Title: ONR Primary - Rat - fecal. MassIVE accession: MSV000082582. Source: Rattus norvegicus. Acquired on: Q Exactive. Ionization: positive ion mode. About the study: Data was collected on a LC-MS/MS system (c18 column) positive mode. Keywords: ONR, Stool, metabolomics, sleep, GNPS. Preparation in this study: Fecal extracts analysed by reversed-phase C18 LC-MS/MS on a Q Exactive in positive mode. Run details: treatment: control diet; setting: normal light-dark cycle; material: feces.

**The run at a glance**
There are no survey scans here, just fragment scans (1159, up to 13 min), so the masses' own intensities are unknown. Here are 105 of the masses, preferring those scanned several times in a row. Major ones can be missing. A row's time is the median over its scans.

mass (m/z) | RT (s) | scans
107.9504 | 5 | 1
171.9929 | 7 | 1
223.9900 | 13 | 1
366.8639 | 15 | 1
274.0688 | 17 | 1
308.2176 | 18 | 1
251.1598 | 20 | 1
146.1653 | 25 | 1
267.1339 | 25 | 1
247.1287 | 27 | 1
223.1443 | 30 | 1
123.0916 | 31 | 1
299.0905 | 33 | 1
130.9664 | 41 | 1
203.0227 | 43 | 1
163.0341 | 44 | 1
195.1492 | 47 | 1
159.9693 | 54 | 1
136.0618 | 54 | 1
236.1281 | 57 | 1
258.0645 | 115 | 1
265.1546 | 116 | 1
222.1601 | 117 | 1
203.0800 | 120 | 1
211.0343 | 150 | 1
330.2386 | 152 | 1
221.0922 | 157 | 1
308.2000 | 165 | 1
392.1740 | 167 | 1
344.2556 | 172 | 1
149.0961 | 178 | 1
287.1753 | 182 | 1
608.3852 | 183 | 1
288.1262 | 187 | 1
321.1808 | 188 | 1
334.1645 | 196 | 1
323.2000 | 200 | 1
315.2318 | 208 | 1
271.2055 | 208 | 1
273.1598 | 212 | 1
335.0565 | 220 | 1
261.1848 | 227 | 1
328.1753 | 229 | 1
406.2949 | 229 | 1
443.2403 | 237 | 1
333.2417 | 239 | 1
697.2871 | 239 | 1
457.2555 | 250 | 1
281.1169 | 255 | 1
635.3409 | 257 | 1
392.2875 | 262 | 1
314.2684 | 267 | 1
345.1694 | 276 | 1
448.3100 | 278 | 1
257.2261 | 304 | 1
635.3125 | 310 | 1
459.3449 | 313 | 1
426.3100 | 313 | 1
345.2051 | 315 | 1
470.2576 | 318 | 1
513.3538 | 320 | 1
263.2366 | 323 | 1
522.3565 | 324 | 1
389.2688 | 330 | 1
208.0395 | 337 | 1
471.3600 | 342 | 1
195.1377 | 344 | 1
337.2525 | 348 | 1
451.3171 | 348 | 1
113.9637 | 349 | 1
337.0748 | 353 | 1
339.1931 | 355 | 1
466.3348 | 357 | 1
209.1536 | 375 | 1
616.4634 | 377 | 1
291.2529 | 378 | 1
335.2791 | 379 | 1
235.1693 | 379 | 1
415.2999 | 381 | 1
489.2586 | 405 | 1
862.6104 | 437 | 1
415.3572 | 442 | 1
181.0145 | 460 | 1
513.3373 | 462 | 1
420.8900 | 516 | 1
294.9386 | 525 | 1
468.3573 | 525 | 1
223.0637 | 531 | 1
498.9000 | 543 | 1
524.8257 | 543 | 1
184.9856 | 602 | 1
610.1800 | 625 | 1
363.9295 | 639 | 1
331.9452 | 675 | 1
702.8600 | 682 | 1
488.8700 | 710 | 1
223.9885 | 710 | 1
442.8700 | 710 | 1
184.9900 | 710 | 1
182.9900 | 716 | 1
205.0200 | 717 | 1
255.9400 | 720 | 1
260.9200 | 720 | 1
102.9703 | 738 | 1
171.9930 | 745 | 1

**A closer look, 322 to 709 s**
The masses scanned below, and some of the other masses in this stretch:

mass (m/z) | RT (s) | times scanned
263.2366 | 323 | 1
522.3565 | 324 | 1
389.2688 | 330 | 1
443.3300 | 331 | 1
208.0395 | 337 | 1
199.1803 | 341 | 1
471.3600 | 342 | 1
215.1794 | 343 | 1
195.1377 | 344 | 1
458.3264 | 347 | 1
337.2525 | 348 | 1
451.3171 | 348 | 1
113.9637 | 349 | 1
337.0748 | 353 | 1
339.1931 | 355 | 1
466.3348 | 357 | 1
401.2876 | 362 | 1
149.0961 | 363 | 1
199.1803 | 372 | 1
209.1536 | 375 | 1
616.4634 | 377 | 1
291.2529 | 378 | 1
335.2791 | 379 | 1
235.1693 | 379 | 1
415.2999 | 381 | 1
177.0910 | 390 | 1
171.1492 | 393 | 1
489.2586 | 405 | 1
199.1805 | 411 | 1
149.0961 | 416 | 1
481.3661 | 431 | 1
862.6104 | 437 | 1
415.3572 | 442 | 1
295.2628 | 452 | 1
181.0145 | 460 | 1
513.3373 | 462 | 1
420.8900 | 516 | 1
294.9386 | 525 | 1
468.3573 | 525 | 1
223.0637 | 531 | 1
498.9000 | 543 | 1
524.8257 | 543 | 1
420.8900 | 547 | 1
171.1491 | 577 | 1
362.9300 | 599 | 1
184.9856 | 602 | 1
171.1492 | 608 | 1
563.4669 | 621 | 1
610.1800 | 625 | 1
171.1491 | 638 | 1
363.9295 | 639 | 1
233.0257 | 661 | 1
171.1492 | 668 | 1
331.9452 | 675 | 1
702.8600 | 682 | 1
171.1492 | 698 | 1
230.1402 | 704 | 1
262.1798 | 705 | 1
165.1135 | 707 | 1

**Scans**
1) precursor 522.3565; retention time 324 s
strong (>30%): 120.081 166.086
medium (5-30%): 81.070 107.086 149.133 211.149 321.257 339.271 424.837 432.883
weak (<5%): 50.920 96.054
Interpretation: The ion is C33H48NO4+. Estimated probability 1.00. Class: Steroids and steroid derivatives.
Peak assignments:
321.257: C24H33+
211.149: C16H19+
166.086: C9H12NO2+
149.133: C11H17+
120.081: C8H10N+
107.086: C8H11+
81.070: C6H9+

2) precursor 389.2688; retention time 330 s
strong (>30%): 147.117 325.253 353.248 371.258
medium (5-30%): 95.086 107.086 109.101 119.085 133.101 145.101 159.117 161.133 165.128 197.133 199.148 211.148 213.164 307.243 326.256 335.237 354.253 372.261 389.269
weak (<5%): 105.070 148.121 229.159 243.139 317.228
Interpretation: The ion is C24H37O4+. Estimated probability 1.00. Class: Steroids and steroid derivatives.
Peak assignments:
389.269: C24H37O4+ precursor
371.258: C24H35O3+
353.248: C24H33O2+
335.237: C24H31O+
325.253: C23H33O+
317.228: C24H29+
307.243: C23H31+
229.159: C16H21O+
213.164: C16H21+
211.148: C16H19+
199.148: C15H19+
197.133: C15H17+
165.128: C11H17O+
161.133: C12H17+
159.117: C12H15+
147.117: C11H15+
145.101: C11H13+
133.101: C10H13+
119.085: C9H11+
109.101: C8H13+
107.086: C8H11+
105.070: C8H9+
95.086: C7H11+

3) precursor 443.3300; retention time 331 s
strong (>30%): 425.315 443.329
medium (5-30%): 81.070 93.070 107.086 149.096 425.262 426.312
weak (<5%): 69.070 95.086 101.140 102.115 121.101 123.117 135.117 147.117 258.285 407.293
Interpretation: By mass alone: 149.096 C10H13O+, 107.086 C8H11+, 93.070 C7H9+, 81.070 C6H9+.

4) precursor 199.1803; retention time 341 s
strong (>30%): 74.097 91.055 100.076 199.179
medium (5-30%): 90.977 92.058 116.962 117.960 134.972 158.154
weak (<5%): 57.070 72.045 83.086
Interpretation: C11H23N2O+; most likely C11H22N2O as [M+H]+. No structure assigned. Estimated probability 0.93. Class: Organic carbonic acids and derivatives.
Peak assignments:
199.179: C11H23N2O+ precursor
158.154: C9H20NO+
100.076: C5H10NO+
91.055: C7H7+
83.086: C6H11+
74.097: C4H12N+
Candidates for C11H22N2O [M+H]+, with the chance of each:
3-cyclohexyl-1,1-diethylurea, CCN(CC)C(=O)NC1CCCCC1, p=0.38
not listed, p=0.62

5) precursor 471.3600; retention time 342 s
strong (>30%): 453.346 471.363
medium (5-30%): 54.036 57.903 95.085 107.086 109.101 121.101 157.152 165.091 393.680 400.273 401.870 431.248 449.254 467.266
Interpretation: Candidate ion formulas, none certain: C29H47N2O3+ 0.57. Top candidate: [M+H]+ of C29H46N2O3. Under C29H47N2O3+: peaks explained: 453.346 C29H45N2O2+, 165.091 C10H13O2+, 121.101 C9H13+, 109.101 C8H13+, 107.086 C8H11+, 95.085 C7H11+.

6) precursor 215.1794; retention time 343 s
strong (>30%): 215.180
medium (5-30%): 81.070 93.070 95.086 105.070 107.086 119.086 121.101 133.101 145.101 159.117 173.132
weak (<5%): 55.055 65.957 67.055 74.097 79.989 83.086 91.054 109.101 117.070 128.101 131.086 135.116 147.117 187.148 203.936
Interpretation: The ion is C16H23+. Estimated probability 1.00.
Peak assignments:
215.180: C16H23+ precursor
187.148: C14H19+
173.132: C13H17+
159.117: C12H15+
147.117: C11H15+
145.101: C11H13+
135.116: C10H15+
133.101: C10H13+
131.086: C10H11+
121.101: C9H13+
119.086: C9H11+
117.070: C9H9+
109.101: C8H13+
107.086: C8H11+
105.070: C8H9+
95.086: C7H11+
93.070: C7H9+
91.054: C7H7+
83.086: C6H11+
81.070: C6H9+
67.055: C5H7+
55.055: C4H7+

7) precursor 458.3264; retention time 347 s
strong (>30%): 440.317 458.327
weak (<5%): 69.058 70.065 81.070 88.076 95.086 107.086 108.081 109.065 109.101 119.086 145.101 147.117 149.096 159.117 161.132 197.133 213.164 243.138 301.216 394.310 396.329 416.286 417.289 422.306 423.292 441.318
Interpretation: The ion is C28H44NO4+. Estimated probability 0.99.
Peak assignments:
458.327: C28H44NO4+ precursor
440.317: C28H42NO3+
422.306: C28H40NO2+
394.310: C27H40NO+
301.216: C20H29O2+
213.164: C16H21+
197.133: C15H17+
161.132: C12H17+
159.117: C12H15+
149.096: C10H13O+
147.117: C11H15+
145.101: C11H13+
109.065: C7H9O+
108.081: C7H10N+
107.086: C8H11+
95.086: C7H11+
81.070: C6H9+
70.065: C4H8N+

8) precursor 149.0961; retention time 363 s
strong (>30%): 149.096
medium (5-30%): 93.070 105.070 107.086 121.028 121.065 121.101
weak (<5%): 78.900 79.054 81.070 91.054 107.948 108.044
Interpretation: The ion is C10H13O+. Estimated probability 1.00.
Peak assignments:
149.096: C10H13O+ precursor
121.101: C9H13+
121.065: C8H9O+
107.086: C8H11+
105.070: C8H9+
93.070: C7H9+
91.054: C7H7+
81.070: C6H9+
79.054: C6H7+
Candidates for C10H12O [M+H]+, with the chance of each:
Mesitaldehyde, Cc1cc(C)c(C=O)c(C)c1, p=0.05
Cuminaldehyde, CC(C)c1ccc(C=O)cc1, p=0.03
2,4,5-trimethylbenzaldehyde, Cc1cc(C)c(C=O)cc1C, p=0.03
not listed, p=0.89

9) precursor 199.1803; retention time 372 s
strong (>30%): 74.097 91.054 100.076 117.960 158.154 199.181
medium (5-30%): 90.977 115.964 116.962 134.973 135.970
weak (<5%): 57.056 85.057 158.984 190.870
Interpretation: The ion is C11H23N2O+. Estimated probability 0.96. Class: Organic carbonic acids and derivatives.
Peak assignments:
199.181: C11H23N2O+ precursor
158.154: C9H20NO+
100.076: C5H10NO+
91.054: C7H7+
74.097: C4H12N+

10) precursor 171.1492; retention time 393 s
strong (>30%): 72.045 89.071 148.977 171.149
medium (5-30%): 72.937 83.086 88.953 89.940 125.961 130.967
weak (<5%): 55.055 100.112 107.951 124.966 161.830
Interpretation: The ion is C9H19N2O+. Estimated probability 0.96.
Peak assignments:
171.149: C9H19N2O+ precursor
89.071: C3H9N2O+
83.086: C6H11+
72.045: C3H6NO+
Candidates for C9H18N2O [M+H]+, with the chance of each:
3-Cyclohexyl-1,1-dimethylurea, CN(C)C(=O)NC1CCCCC1, p=0.37
not listed, p=0.63

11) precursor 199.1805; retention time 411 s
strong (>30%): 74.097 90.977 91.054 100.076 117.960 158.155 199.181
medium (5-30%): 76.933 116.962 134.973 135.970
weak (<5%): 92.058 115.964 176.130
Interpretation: The ion is C11H23N2O+. Estimated probability 0.96. Class: Organic carbonic acids and derivatives.
Peak assignments:
199.181: C11H23N2O+ precursor
158.155: C9H20NO+
100.076: C5H10NO+
91.054: C7H7+
74.097: C4H12N+

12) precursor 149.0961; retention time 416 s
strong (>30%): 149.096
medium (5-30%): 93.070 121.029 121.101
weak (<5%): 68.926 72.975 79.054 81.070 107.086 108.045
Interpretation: The ion is C10H13O+. May be an in-source fragment. Estimated probability 1.00.
Peak assignments:
149.096: C10H13O+ precursor
121.101: C9H13+
107.086: C8H11+
93.070: C7H9+
81.070: C6H9+
79.054: C6H7+

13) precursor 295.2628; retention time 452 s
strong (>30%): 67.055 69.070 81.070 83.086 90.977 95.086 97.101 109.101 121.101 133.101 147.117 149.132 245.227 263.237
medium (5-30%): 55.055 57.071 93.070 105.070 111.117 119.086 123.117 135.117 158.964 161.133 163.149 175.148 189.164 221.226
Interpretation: C19H35O2+; most likely C19H34O2 as [M+H]+. No structure assigned. Estimated probability 0.70. Class: Fatty Acyls.
Peak assignments:
263.237: C18H31O+
245.227: C18H29+
221.226: C16H29+
163.149: C12H19+
161.133: C12H17+
149.132: C11H17+
147.117: C11H15+
135.117: C10H15+
133.101: C10H13+
123.117: C9H15+
121.101: C9H13+
119.086: C9H11+
111.117: C8H15+
109.101: C8H13+
105.070: C8H9+
97.101: C7H13+
95.086: C7H11+
93.070: C7H9+
83.086: C6H11+
81.070: C6H9+
69.070: C5H9+
67.055: C5H7+
57.071: C4H9+
55.055: C4H7+

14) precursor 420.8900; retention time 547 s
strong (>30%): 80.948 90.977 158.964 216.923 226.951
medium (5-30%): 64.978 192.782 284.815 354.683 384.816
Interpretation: Likely inorganic or metal-containing ion. Estimated probability 0.80.

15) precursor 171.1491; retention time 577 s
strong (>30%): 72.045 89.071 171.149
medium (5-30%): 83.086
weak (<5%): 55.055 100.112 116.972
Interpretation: C9H19N2O+; most likely C9H18N2O as [M+H]+. No structure assigned. Estimated probability 0.90.
Peak assignments:
171.149: C9H19N2O+ precursor
89.071: C3H9N2O+
83.086: C6H11+
72.045: C3H6NO+
Candidates for C9H18N2O [M+H]+, with the chance of each:
3-Cyclohexyl-1,1-dimethylurea, CN(C)C(=O)NC1CCCCC1, p=0.28
not listed, p=0.72

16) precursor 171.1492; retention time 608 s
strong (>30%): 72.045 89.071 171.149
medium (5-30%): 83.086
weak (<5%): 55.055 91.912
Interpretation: C9H19N2O+; most likely C9H18N2O as [M+H]+. No structure assigned. Estimated probability 0.90.
Peak assignments:
171.149: C9H19N2O+ precursor
89.071: C3H9N2O+
83.086: C6H11+
72.045: C3H6NO+
55.055: C4H7+
Candidates for C9H18N2O [M+H]+, with the chance of each:
3-Cyclohexyl-1,1-dimethylurea, CN(C)C(=O)NC1CCCCC1, p=0.28
not listed, p=0.72

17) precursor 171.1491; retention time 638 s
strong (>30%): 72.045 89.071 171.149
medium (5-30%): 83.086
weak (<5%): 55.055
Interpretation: C9H19N2O+; most likely C9H18N2O as [M+H]+. No structure assigned. Estimated probability 0.91.
Peak assignments:
171.149: C9H19N2O+ precursor
89.071: C3H9N2O+
83.086: C6H11+
72.045: C3H6NO+
55.055: C4H7+
Candidates for C9H18N2O [M+H]+, with the chance of each:
3-Cyclohexyl-1,1-dimethylurea, CN(C)C(=O)NC1CCCCC1, p=0.28
not listed, p=0.72

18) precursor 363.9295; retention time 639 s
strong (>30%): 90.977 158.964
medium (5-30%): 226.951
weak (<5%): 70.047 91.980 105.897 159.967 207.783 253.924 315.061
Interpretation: Likely inorganic or metal-containing ion. Estimated probability 0.80.

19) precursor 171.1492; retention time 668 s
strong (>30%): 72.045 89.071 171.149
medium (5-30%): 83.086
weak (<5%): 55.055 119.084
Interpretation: C9H19N2O+; most likely C9H18N2O as [M+H]+. No structure assigned. Estimated probability 0.91.
Peak assignments:
171.149: C9H19N2O+ precursor
89.071: C3H9N2O+
83.086: C6H11+
72.045: C3H6NO+
Candidates for C9H18N2O [M+H]+, with the chance of each:
3-Cyclohexyl-1,1-dimethylurea, CN(C)C(=O)NC1CCCCC1, p=0.28
not listed, p=0.72

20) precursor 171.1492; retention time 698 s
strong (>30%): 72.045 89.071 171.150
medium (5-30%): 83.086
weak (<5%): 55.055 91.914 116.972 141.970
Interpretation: C9H19N2O+; most likely C9H18N2O as [M+H]+. No structure assigned. Estimated probability 0.90.
Peak assignments:
171.150: C9H19N2O+ precursor
89.071: C3H9N2O+
83.086: C6H11+
72.045: C3H6NO+
Candidates for C9H18N2O [M+H]+, with the chance of each:
3-Cyclohexyl-1,1-dimethylurea, CN(C)C(=O)NC1CCCCC1, p=0.28
not listed, p=0.72

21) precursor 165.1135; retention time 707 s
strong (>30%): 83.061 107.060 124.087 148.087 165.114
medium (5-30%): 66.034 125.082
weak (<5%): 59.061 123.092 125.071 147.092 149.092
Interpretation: The ion is C8H13N4+. Estimated probability 1.00.
Peak assignments:
165.114: C8H13N4+ precursor
148.087: C8H10N3+
125.082: C5H9N4+
124.087: C6H10N3+
107.060: C6H7N2+
83.061: C4H7N2+
66.034: C4H4N+

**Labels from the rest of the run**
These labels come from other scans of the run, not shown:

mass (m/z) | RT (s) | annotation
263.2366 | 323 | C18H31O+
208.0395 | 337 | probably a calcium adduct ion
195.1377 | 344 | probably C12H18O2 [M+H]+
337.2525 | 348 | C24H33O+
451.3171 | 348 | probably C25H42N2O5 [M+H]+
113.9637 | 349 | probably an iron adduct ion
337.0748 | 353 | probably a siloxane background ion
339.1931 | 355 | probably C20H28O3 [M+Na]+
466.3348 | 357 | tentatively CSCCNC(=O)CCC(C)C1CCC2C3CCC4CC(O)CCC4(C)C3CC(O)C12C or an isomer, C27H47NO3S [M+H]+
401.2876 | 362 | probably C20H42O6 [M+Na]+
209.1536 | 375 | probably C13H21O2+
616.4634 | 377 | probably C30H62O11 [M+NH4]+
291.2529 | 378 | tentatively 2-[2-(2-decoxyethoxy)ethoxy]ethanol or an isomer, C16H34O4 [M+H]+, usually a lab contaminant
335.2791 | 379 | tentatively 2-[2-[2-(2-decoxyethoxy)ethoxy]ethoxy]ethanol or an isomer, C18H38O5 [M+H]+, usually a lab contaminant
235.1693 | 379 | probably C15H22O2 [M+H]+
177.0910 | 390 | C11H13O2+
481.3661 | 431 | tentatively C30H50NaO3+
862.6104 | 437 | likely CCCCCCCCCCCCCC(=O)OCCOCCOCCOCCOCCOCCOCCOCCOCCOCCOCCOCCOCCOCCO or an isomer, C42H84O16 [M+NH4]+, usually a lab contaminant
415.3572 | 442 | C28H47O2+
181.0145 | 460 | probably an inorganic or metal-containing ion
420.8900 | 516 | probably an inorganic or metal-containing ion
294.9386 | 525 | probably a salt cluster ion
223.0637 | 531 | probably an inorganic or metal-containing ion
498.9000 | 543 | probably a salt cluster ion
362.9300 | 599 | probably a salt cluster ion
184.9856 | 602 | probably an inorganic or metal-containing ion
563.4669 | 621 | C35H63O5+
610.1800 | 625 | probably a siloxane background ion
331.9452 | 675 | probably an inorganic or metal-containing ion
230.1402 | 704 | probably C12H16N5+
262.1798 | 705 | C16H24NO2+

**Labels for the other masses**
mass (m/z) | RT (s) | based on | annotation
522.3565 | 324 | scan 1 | C33H48NO4+
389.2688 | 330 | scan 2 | C24H37O4+
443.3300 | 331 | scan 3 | unlabelled
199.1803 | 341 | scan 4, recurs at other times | probably C11H22N2O [M+H]+ (perhaps background, or a peak's tail)
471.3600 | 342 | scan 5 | unlabelled
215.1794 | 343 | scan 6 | C16H23+
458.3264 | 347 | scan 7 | C28H44NO4+
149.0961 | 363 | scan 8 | C10H13O+
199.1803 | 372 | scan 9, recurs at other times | C11H23N2O+ (perhaps background, or a peak's tail)
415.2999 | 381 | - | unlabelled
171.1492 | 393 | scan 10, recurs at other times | C9H19N2O+ (perhaps background, or a peak's tail)
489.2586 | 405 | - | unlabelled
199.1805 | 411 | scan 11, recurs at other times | C11H23N2O+ (perhaps background, or a peak's tail)
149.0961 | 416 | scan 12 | C10H13O+
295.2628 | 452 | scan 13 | probably C19H34O2 [M+H]+
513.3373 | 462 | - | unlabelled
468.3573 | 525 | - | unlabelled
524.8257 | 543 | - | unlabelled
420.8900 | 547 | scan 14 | probably an inorganic or metal-containing ion
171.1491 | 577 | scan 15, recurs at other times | probably C9H18N2O [M+H]+ (perhaps background, or a peak's tail)
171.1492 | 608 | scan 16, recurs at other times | probably C9H18N2O [M+H]+ (perhaps background, or a peak's tail)
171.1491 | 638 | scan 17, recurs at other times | probably C9H18N2O [M+H]+ (perhaps background, or a peak's tail)
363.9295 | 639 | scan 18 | probably an inorganic or metal-containing ion
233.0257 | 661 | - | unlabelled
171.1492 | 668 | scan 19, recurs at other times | probably C9H18N2O [M+H]+ (perhaps background, or a peak's tail)
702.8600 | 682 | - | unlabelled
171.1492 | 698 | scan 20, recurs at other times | probably C9H18N2O [M+H]+ (perhaps background, or a peak's tail)
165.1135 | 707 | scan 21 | C8H13N4+